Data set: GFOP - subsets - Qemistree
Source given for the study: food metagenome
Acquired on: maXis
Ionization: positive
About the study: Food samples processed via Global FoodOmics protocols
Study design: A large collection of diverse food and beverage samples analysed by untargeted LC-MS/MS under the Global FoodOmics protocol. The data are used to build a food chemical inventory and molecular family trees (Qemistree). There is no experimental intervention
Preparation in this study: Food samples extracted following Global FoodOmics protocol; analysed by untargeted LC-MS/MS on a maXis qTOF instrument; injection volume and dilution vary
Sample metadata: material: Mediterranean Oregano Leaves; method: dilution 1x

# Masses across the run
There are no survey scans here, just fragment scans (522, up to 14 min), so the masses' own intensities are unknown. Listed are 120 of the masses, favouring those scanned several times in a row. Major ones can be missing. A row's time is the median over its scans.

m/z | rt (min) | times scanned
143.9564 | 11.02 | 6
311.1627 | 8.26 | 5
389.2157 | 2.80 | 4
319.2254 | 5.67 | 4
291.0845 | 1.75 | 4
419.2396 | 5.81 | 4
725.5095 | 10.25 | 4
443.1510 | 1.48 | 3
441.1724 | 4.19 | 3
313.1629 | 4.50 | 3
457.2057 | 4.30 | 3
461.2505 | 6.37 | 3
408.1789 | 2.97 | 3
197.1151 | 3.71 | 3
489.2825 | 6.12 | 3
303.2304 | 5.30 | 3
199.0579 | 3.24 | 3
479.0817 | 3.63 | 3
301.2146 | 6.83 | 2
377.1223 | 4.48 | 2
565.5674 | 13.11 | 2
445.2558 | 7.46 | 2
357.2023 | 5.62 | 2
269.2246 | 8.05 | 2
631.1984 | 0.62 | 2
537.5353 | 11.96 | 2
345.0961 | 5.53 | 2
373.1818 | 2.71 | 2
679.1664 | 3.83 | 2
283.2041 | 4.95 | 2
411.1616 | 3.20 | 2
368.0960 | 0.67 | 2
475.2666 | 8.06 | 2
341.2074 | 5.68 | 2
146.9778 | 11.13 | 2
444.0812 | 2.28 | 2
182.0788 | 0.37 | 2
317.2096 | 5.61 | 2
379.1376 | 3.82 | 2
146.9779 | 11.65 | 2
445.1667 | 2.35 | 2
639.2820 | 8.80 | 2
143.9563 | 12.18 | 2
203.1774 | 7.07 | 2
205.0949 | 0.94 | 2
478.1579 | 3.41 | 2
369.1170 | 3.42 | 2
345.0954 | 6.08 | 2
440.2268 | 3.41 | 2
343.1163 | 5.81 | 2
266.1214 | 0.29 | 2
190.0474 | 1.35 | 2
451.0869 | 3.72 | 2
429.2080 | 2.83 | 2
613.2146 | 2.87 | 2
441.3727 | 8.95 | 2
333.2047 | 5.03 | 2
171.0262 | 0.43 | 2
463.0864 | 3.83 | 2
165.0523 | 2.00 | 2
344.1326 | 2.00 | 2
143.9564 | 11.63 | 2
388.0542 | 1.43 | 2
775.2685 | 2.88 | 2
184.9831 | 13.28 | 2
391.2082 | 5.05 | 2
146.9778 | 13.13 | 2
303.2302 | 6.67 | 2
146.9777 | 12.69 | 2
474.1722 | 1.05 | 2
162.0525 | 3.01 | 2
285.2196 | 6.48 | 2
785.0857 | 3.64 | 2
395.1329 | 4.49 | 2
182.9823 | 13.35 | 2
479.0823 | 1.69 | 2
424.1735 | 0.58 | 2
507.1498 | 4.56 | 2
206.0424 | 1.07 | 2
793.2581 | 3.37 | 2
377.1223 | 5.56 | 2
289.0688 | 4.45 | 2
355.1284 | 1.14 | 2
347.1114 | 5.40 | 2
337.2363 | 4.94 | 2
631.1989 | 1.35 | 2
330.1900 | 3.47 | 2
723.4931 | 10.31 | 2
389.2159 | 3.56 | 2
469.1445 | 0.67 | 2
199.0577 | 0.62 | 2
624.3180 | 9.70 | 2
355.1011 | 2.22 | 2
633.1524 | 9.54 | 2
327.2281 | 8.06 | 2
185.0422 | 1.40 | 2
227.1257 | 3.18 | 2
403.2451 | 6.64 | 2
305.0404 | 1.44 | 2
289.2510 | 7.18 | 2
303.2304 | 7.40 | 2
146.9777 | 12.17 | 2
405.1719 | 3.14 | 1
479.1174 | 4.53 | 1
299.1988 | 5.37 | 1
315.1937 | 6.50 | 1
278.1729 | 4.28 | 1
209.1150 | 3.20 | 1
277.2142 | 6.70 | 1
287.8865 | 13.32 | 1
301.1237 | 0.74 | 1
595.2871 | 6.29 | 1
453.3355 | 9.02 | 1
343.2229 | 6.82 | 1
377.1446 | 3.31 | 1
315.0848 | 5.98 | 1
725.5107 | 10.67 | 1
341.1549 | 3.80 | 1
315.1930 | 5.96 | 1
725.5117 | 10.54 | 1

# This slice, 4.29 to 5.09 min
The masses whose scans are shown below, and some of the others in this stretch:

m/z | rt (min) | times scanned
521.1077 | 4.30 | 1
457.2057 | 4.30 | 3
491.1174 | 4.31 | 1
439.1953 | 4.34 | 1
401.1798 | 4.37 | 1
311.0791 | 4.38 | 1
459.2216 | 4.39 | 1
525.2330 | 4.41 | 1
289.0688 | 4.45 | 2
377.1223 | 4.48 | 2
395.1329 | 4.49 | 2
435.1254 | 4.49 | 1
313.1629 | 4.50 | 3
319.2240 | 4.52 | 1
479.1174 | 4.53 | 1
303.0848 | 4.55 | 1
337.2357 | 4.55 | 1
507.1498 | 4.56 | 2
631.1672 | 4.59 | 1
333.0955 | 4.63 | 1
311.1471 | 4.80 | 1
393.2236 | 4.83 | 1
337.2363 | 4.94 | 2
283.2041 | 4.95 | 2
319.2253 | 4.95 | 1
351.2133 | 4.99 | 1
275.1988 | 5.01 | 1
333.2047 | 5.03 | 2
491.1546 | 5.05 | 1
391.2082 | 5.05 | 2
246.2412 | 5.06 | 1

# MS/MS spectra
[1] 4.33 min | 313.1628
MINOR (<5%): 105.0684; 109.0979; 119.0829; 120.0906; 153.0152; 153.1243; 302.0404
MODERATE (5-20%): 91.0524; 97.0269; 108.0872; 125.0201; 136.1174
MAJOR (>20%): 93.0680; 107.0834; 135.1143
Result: Tentative composition C16H25O6+.
Peak formulas, by exact mass:
153.0152 = C7H5O4+
135.1143 = C10H15+
119.0829 = C9H11+
107.0834 = C8H11+
105.0684 = C8H9+
97.0269 = C5H5O2+
93.0680 = C7H9+
91.0524 = C7H7+

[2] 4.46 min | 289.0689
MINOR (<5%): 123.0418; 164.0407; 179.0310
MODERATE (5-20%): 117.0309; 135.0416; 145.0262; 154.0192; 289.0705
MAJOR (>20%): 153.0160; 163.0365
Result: [M+H]+ of Eriodictyol (C15H12O6); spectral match. O=C1CC(c2ccc(O)c(O)c2)Oc2cc(O)cc(O)c21 Could also be O=C1c2cc(O)cc(O)c2OCC1c1ccc(O)c(O)c1. Belongs to Phenylpropanoids and polyketides / Flavonoids.
Peak formulas, by exact mass:
289.0705 = precursor
179.0310 = C9H7O4+
163.0365 = C9H7O3+
153.0160 = C7H5O4+
145.0262 = C9H5O2+
135.0416 = C8H7O2+
123.0418 = C7H7O2+
117.0309 = C8H5O+

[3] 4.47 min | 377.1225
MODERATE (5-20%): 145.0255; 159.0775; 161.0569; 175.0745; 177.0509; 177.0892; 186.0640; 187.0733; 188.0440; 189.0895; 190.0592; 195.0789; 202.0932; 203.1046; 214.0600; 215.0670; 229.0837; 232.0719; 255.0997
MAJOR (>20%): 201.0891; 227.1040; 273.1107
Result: Ion C19H21O8+, likely [M+H]+ of C19H20O8; structure open.
Peak formulas, by exact mass:
273.1107 = C16H17O4+
255.0997 = C16H15O3+
229.0837 = C14H13O3+
227.1040 = C15H15O2+
215.0670 = C13H11O3+
203.1046 = C13H15O2+
201.0891 = C13H13O2+
195.0789 = C14H11O+
189.0895 = C12H13O2+
187.0733 = C12H11O2+
177.0892 = C11H13O2+
177.0509 = C10H9O3+
175.0745 = C11H11O2+
161.0569 = C10H9O2+
159.0775 = C11H11O+
145.0255 = C9H5O2+

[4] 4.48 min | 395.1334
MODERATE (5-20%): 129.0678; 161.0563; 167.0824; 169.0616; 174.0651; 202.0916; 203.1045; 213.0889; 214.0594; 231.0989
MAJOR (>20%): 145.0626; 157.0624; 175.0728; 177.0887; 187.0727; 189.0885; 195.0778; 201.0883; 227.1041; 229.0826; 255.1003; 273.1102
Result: Ion C19H23O9+, likely [M+H]+ of C19H22O9; structure open.
Peak formulas, by exact mass:
273.1102 = C16H17O4+
255.1003 = C16H15O3+
231.0989 = C14H15O3+
229.0826 = C14H13O3+
227.1041 = C15H15O2+
213.0889 = C14H13O2+
203.1045 = C13H15O2+
201.0883 = C13H13O2+
195.0778 = C14H11O+
189.0885 = C12H13O2+
187.0727 = C12H11O2+
177.0887 = C11H13O2+
175.0728 = C11H11O2+
169.0616 = C12H9O+
167.0824 = C13H11+
161.0563 = C10H9O2+
157.0624 = C11H9O+
145.0626 = C10H9O+
129.0678 = C10H9+

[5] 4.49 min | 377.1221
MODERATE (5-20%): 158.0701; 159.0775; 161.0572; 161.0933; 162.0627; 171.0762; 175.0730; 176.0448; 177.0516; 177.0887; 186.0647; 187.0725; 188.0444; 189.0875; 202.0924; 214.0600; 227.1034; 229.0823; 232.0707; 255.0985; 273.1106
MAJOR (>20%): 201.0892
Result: Comes out with scan 4, and together they fit one molecule, C19H22O9, as [M+H]+ there and [M+H-H2O]+ here. The ion is then C19H21O8+.
Peak formulas, by exact mass:
273.1106 = C16H17O4+
255.0985 = C16H15O3+
229.0823 = C14H13O3+
227.1034 = C15H15O2+
201.0892 = C13H13O2+
189.0875 = C12H13O2+
187.0725 = C12H11O2+
177.0887 = C11H13O2+
177.0516 = C10H9O3+
175.0730 = C11H11O2+
161.0933 = C11H13O+
161.0572 = C10H9O2+
159.0775 = C11H11O+

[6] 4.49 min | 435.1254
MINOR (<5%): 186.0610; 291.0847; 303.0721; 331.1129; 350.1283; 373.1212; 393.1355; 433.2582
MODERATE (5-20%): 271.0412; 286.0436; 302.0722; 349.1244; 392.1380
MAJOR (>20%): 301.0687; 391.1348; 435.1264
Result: Ion C19H24NaO10+, likely [M+Na]+ of C19H24O10; structure open. This scan alone may not settle the call.
Possible structures for C19H24O10 [M+Na]+ (probability):
C=CCc1ccc(OC2OC(COC(=O)CC(=O)O)C(O)C(O)C2O)c(OC)c1, p=31%
something else, p=69%
Peak formulas, by exact mass:
435.1264 = precursor
391.1348 = C18H24NaO8+ (loss of CO2)
301.0687 = C16H13O6+

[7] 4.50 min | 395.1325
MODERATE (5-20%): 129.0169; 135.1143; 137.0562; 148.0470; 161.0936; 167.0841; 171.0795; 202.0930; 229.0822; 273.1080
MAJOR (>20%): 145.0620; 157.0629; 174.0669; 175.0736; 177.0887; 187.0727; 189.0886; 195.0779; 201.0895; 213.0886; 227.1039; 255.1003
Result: Ion C19H23O9+, likely [M+H]+ of C19H22O9; structure open.
Peak formulas, by exact mass:
273.1080 = C16H17O4+
255.1003 = C16H15O3+
229.0822 = C14H13O3+
227.1039 = C15H15O2+
213.0886 = C14H13O2+
201.0895 = C13H13O2+
195.0779 = C14H11O+
189.0886 = C12H13O2+
187.0727 = C12H11O2+
177.0887 = C11H13O2+
175.0736 = C11H11O2+
171.0795 = C12H11O+
167.0841 = C13H11+
161.0936 = C11H13O+
157.0629 = C11H9O+
145.0620 = C10H9O+
135.1143 = C10H15+
129.0169 = C5H5O4+

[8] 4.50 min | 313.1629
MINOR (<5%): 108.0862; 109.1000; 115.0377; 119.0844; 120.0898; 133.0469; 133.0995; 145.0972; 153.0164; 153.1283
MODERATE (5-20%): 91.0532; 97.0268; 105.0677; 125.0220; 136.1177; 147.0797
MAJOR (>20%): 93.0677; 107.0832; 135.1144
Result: Tentative composition C16H25O6+.
Peak formulas, by exact mass:
153.0164 = C7H5O4+
147.0797 = C10H11O+
135.1144 = C10H15+
125.0220 = C6H5O3+
119.0844 = C9H11+
107.0832 = C8H11+
105.0677 = C8H9+
97.0268 = C5H5O2+
93.0677 = C7H9+
91.0532 = C7H7+

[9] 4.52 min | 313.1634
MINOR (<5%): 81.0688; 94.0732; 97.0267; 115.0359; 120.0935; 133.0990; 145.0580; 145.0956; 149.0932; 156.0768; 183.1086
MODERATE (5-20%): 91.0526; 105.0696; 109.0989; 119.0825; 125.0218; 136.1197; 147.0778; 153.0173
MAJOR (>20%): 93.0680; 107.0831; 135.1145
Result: Tentative composition C16H25O6+.
Peak formulas, by exact mass:
153.0173 = C7H5O4+
147.0778 = C10H11O+
135.1145 = C10H15+
125.0218 = C6H5O3+
119.0825 = C9H11+
109.0989 = C8H13+
107.0831 = C8H11+
105.0696 = C8H9+
97.0267 = C5H5O2+
93.0680 = C7H9+
91.0526 = C7H7+

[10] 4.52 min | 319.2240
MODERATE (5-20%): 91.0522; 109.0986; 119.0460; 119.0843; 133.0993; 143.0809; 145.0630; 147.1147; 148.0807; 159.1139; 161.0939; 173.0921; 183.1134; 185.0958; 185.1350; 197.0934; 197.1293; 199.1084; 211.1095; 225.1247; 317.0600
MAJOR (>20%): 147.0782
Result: Tentative composition C20H31O3+.
Peak formulas, by exact mass:
161.0939 = C11H13O+
159.1139 = C12H15+
147.1147 = C11H15+
147.0782 = C10H11O+
145.0630 = C10H9O+
133.0993 = C10H13+
119.0843 = C9H11+
109.0986 = C8H13+
91.0522 = C7H7+

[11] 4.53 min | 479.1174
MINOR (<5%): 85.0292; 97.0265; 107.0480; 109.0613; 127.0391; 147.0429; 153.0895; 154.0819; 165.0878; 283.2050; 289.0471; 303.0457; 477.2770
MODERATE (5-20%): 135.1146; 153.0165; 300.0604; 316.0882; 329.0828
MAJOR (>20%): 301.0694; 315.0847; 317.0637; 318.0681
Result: Composition C22H23O12+; not identified further. Likely class: Flavonoids.
Peak formulas, by exact mass:
329.0828 = C14H17O9+
317.0637 = C16H13O7+
315.0847 = C17H15O6+
303.0457 = C15H11O7+
301.0694 = C16H13O6+
153.0165 = C7H5O4+
147.0429 = C9H7O2+
135.1146 = C10H15+

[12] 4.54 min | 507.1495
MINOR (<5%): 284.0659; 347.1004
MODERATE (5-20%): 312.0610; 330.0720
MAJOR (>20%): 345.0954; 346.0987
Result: [M+H]+ of C24H26O12; a weak lead is COc1cc(-c2cc(=O)c3c(O)c(OC)c(OC)cc3o2)ccc1OC1OC(CO)C(O)C(O)C1O or something close to it. Likely class: Flavonoids.
Peak formulas, by exact mass:
345.0954 = C18H17O7+

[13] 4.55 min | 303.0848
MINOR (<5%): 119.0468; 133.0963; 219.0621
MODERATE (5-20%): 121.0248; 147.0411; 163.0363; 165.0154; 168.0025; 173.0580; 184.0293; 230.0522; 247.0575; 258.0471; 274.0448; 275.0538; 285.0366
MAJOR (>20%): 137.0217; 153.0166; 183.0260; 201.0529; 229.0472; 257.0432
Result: Ion C16H15O6+, likely [M+H]+ of C16H14O6; structure open.
Possible structures for C16H14O6 [M+H]+ (probability):
6-Methoxynaringenin, COc1c(O)cc2c(c1O)C(=O)CC(c1ccc(O)cc1)O2, p=15%
5,7-Dihydroxy-2-(2-hydroxyphenyl)-8-methoxychroman-4-one, COc1c(O)cc(O)c2c1OC(c1ccccc1O)CC2=O, p=4%
carthamidin-7-methyl ether, COc1cc2c(c(O)c1O)C(=O)CC(c1ccc(O)cc1)O2, p=4%
something else, p=77%
Peak formulas, by exact mass:
275.0538 = C14H11O6+ (loss of C2H4)
257.0432 = C14H9O5+ (loss of C2H6O)
247.0575 = C13H11O5+ (loss of C3H4O)
229.0472 = C13H9O4+ (loss of C3H6O2)
219.0621 = C12H11O4+ (loss of C4H4O2)
201.0529 = C12H9O3+
183.0260 = C8H7O5+
173.0580 = C11H9O2+
165.0154 = C8H5O4+
163.0363 = C9H7O3+
153.0166 = C7H5O4+
147.0411 = C9H7O2+
137.0217 = C7H5O3+
119.0468 = C8H7O+

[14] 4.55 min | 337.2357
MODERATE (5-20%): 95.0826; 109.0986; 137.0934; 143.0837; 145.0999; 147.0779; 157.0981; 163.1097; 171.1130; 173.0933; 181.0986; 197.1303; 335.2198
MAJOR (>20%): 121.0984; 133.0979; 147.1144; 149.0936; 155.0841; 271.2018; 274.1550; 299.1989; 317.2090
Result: Composition C20H33O4+; not identified further.
Peak formulas, by exact mass:
271.2018 = C19H27O+
181.0986 = C14H13+
173.0933 = C12H13O+
163.1097 = C11H15O+
157.0981 = C12H13+
155.0841 = C12H11+
149.0936 = C10H13O+
147.1144 = C11H15+
147.0779 = C10H11O+
145.0999 = C11H13+
143.0837 = C11H11+
137.0934 = C9H13O+
121.0984 = C9H13+
109.0986 = C8H13+

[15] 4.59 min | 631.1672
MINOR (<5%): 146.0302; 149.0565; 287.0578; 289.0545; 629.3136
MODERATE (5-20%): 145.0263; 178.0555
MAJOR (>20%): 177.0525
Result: Tentative composition C28H32NaO15+. Another ion of the same compound would help confirm this.
Peak formulas, by exact mass:
177.0525 = C10H9O3+
145.0263 = C9H5O2+

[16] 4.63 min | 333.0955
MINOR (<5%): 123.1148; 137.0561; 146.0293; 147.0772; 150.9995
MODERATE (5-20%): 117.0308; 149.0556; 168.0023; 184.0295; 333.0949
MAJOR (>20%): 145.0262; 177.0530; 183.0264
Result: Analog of 2',3-Dihydroxy-4,4',6'-Trimethoxychalcone (COc1cc(O)c(C(=O)C=Cc2ccc(OC)c(O)c2)c(OC)c1); mass difference +1.9793, +O -CH2. So [M+H]+ of C17H16O7. The scaffold is a hypothesis.
Peak formulas, by exact mass:
333.0949 = precursor
183.0264 = C8H7O5+
177.0530 = C10H9O3+
145.0262 = C9H5O2+
117.0308 = C8H5O+

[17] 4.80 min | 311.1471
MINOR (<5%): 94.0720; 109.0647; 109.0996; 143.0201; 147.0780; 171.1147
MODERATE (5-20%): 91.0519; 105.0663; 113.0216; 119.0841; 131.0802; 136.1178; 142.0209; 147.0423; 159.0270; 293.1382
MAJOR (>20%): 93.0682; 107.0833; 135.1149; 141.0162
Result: Tentative composition C16H23O6+.
Peak formulas, by exact mass:
293.1382 = C16H21O5+ (loss of H2O)
171.1147 = C13H15+
159.0270 = C6H7O5+
147.0780 = C10H11O+
147.0423 = C9H7O2+
141.0162 = C6H5O4+
135.1149 = C10H15+
119.0841 = C9H11+
113.0216 = C5H5O3+
109.0996 = C8H13+
109.0647 = C7H9O+
107.0833 = C8H11+
93.0682 = C7H9+
91.0519 = C7H7+

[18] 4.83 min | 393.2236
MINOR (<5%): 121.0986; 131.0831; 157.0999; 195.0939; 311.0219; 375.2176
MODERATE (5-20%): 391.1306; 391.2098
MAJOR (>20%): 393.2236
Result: Tentative composition C20H34NaO6+. This scan alone may not settle the call.

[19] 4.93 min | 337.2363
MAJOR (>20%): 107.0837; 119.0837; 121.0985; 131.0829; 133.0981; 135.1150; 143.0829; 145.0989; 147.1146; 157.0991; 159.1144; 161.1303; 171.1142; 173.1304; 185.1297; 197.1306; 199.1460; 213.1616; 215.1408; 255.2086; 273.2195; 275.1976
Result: Composition C20H33O4+; not identified further.
Peak formulas, by exact mass:
275.1976 = C18H27O2+ (loss of C2H6O2)
273.2195 = C19H29O+ (loss of CH2O2 + H2O)
255.2086 = C19H27+
185.1297 = C14H17+
173.1304 = C13H17+
171.1142 = C13H15+
161.1303 = C12H17+
159.1144 = C12H15+
157.0991 = C12H13+
147.1146 = C11H15+
145.0989 = C11H13+
143.0829 = C11H11+
135.1150 = C10H15+
133.0981 = C10H13+
131.0829 = C10H11+
121.0985 = C9H13+
119.0837 = C9H11+
107.0837 = C8H11+

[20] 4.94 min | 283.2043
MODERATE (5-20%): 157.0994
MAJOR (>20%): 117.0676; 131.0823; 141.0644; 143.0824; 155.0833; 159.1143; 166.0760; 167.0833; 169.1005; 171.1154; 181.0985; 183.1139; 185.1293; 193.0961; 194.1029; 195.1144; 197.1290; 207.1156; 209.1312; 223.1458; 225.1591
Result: Tentative composition C20H27O+.
Peak formulas, by exact mass:
225.1591 = C17H21+ (loss of C3H6O)
223.1458 = C17H19+ (loss of C3H8O)
209.1312 = C16H17+ (loss of C4H10O)
197.1290 = C15H17+ (loss of C5H10O)
195.1144 = C15H15+ (loss of C5H12O)
185.1293 = C14H17+ (loss of C6H10O)
183.1139 = C14H15+
181.0985 = C14H13+
171.1154 = C13H15+
169.1005 = C13H13+
167.0833 = C13H11+
159.1143 = C12H15+
157.0994 = C12H13+
155.0833 = C12H11+
143.0824 = C11H11+
131.0823 = C10H11+
117.0676 = C9H9+

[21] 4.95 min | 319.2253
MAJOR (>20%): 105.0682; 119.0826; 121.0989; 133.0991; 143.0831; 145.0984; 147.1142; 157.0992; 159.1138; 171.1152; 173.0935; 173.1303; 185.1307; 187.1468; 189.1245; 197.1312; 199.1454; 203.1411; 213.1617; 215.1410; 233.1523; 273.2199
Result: Composition C20H31O3+; not identified further.
Peak formulas, by exact mass:
273.2199 = C19H29O+ (loss of CH2O2)
233.1523 = C15H21O2+ (loss of C5H10O)
215.1410 = C15H19O+
213.1617 = C16H21+
203.1411 = C14H19O+
199.1454 = C15H19+
189.1245 = C13H17O+
187.1468 = C14H19+
185.1307 = C14H17+
173.1303 = C13H17+
173.0935 = C12H13O+
171.1152 = C13H15+
159.1138 = C12H15+
157.0992 = C12H13+
147.1142 = C11H15+
145.0984 = C11H13+
143.0831 = C11H11+
133.0991 = C10H13+
121.0989 = C9H13+
119.0826 = C9H11+
105.0682 = C8H9+

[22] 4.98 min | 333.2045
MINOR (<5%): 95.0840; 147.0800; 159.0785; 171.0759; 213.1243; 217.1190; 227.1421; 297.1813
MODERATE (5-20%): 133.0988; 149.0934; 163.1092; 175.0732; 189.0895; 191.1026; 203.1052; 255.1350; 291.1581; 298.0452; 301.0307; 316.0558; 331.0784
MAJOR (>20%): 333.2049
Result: Tentative composition C20H29O4+.
Peak formulas, by exact mass:
333.2049 = precursor
297.1813 = C20H25O2+ (loss of 2 H2O)
291.1581 = C17H23O4+ (loss of C3H6)
255.1350 = C17H19O2+
227.1421 = C16H19O+
217.1190 = C14H17O2+
213.1243 = C15H17O+
203.1052 = C13H15O2+
191.1026 = C12H15O2+
189.0895 = C12H13O2+
175.0732 = C11H11O2+
163.1092 = C11H15O+
159.0785 = C11H11O+
149.0934 = C10H13O+
147.0800 = C10H11O+
133.0988 = C10H13+
95.0840 = C7H11+

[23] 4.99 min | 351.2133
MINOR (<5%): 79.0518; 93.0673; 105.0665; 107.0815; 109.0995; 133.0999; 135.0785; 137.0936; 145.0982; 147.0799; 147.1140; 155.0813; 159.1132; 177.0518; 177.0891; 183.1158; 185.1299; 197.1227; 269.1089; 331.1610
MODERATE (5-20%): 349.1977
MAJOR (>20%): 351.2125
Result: Tentative composition C20H31O5+.
Peak formulas, by exact mass:
351.2125 = precursor
185.1299 = C14H17+
183.1158 = C14H15+
177.0891 = C11H13O2+
177.0518 = C10H9O3+
147.1140 = C11H15+
147.0799 = C10H11O+
145.0982 = C11H13+
137.0936 = C9H13O+
135.0785 = C9H11O+
133.0999 = C10H13+
109.0995 = C8H13+
93.0673 = C7H9+
79.0518 = C6H7+

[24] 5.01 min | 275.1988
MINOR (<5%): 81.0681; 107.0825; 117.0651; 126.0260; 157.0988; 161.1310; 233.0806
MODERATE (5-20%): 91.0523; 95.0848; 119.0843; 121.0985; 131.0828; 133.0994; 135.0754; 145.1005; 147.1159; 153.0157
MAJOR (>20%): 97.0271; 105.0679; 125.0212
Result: Low-mass fragments fit 147.1159 C11H15+, 95.0848 C7H11+.

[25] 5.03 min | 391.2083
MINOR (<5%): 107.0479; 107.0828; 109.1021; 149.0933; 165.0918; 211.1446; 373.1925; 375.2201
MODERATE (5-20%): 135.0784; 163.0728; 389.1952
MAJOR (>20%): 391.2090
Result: Tentative composition C22H31O6+.
Possible structures for C22H30O6 [M+H]+ (probability):
Neoquassin, COC1=CC(C)C2CC3OC(O)CC4C(C)=C(OC)C(=O)C(C2(C)C1=O)C34C, p=46%
something else, p=54%
Peak formulas, by exact mass:
391.2090 = precursor
211.1446 = C16H19+
163.0728 = C10H11O2+
149.0933 = C10H13O+
135.0784 = C9H11O+
107.0828 = C8H11+
107.0479 = C7H7O+

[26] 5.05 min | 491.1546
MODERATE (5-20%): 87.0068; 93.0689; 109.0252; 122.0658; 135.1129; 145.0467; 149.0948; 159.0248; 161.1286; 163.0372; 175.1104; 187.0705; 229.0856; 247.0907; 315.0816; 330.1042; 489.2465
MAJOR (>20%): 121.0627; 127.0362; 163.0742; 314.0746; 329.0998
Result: Ion C24H27O11+, likely [M+H]+ of C24H26O11; structure open.
Possible structures for C24H26O11 [M+H]+ (probability):
Cladrastin 7-O-glucoside, COc1ccc(-c2coc3cc(OC4OC(CO)C(O)C(O)C4O)c(OC)cc3c2=O)cc1OC, p=8%
Lethedoside a, COc1cc(OC2OC(CO)C(O)C(O)C2O)c2c(=O)cc(-c3ccc(OC)c(OC)c3)oc2c1, p=5%
COc1cc2oc(-c3ccc(C)cc3)c(OC3OC(CO)C(O)C(O)C3O)c(=O)c2c(O)c1OC, p=4%
something else, p=83%
Peak formulas, by exact mass:
329.0998 = C18H17O6+
315.0816 = C17H15O6+
229.0856 = C14H13O3+
175.1104 = C12H15O+
163.0742 = C10H11O2+
163.0372 = C9H7O3+
149.0948 = C10H13O+
145.0467 = C6H9O4+
127.0362 = C6H7O3+
121.0627 = C8H9O+
93.0689 = C7H9+
87.0068 = C3H3O3+

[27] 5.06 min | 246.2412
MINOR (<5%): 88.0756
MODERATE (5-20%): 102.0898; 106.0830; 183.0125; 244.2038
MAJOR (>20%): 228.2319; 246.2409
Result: Composition C14H32NO2+; not identified further. This scan alone may not settle the call.

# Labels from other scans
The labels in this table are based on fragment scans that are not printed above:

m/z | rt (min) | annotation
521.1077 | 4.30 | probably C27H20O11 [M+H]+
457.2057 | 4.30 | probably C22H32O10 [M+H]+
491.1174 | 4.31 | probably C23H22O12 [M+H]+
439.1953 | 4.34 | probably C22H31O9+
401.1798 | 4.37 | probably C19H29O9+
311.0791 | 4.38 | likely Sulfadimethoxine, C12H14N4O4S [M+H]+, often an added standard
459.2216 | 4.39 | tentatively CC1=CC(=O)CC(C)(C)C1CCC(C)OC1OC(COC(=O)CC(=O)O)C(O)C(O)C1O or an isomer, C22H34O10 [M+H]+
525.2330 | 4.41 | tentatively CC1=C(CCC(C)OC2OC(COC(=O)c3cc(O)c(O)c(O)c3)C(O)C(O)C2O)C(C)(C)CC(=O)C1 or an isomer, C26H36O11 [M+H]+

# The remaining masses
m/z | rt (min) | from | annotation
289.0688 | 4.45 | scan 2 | putatively Eriodictyol or an isomer, C15H12O6 [M+H]+
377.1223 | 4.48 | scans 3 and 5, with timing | probably [M+H-H2O]+ of the molecule that gives 395.1329 (C19H22O9)
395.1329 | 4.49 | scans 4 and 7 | probably C19H22O9 [M+H]+
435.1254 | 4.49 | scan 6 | probably C19H24O10 [M+Na]+
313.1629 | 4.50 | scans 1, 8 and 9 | tentatively C16H25O6+
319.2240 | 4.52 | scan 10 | tentatively C20H31O3+
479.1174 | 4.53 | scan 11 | C22H23O12+
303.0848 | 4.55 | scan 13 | probably C16H14O6 [M+H]+
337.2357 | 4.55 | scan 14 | C20H33O4+
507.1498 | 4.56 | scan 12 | tentatively COc1cc(-c2cc(=O)c3c(O)c(OC)c(OC)cc3o2)ccc1OC1OC(CO)C(O)C(O)C1O or an isomer, C24H26O12 [M+H]+
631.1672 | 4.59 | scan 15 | tentatively C28H32NaO15+
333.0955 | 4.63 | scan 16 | probably C17H16O7 [M+H]+
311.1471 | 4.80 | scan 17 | tentatively C16H23O6+
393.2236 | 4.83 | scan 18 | tentatively C20H34NaO6+
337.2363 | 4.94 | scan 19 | C20H33O4+
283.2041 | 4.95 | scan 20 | tentatively C20H27O+
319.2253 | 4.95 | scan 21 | C20H31O3+
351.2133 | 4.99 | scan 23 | tentatively C20H31O5+
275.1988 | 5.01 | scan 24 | unknown
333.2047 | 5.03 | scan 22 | tentatively C20H29O4+
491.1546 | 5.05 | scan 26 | probably C24H26O11 [M+H]+
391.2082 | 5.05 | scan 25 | tentatively C22H31O6+
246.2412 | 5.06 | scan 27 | probably C14H32NO2+

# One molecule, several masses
- At 4.49 min, 2 masses probably come from one molecule, C19H22O9: 395.1329 [M+H]+ and 377.1223 [M+H-H2O]+.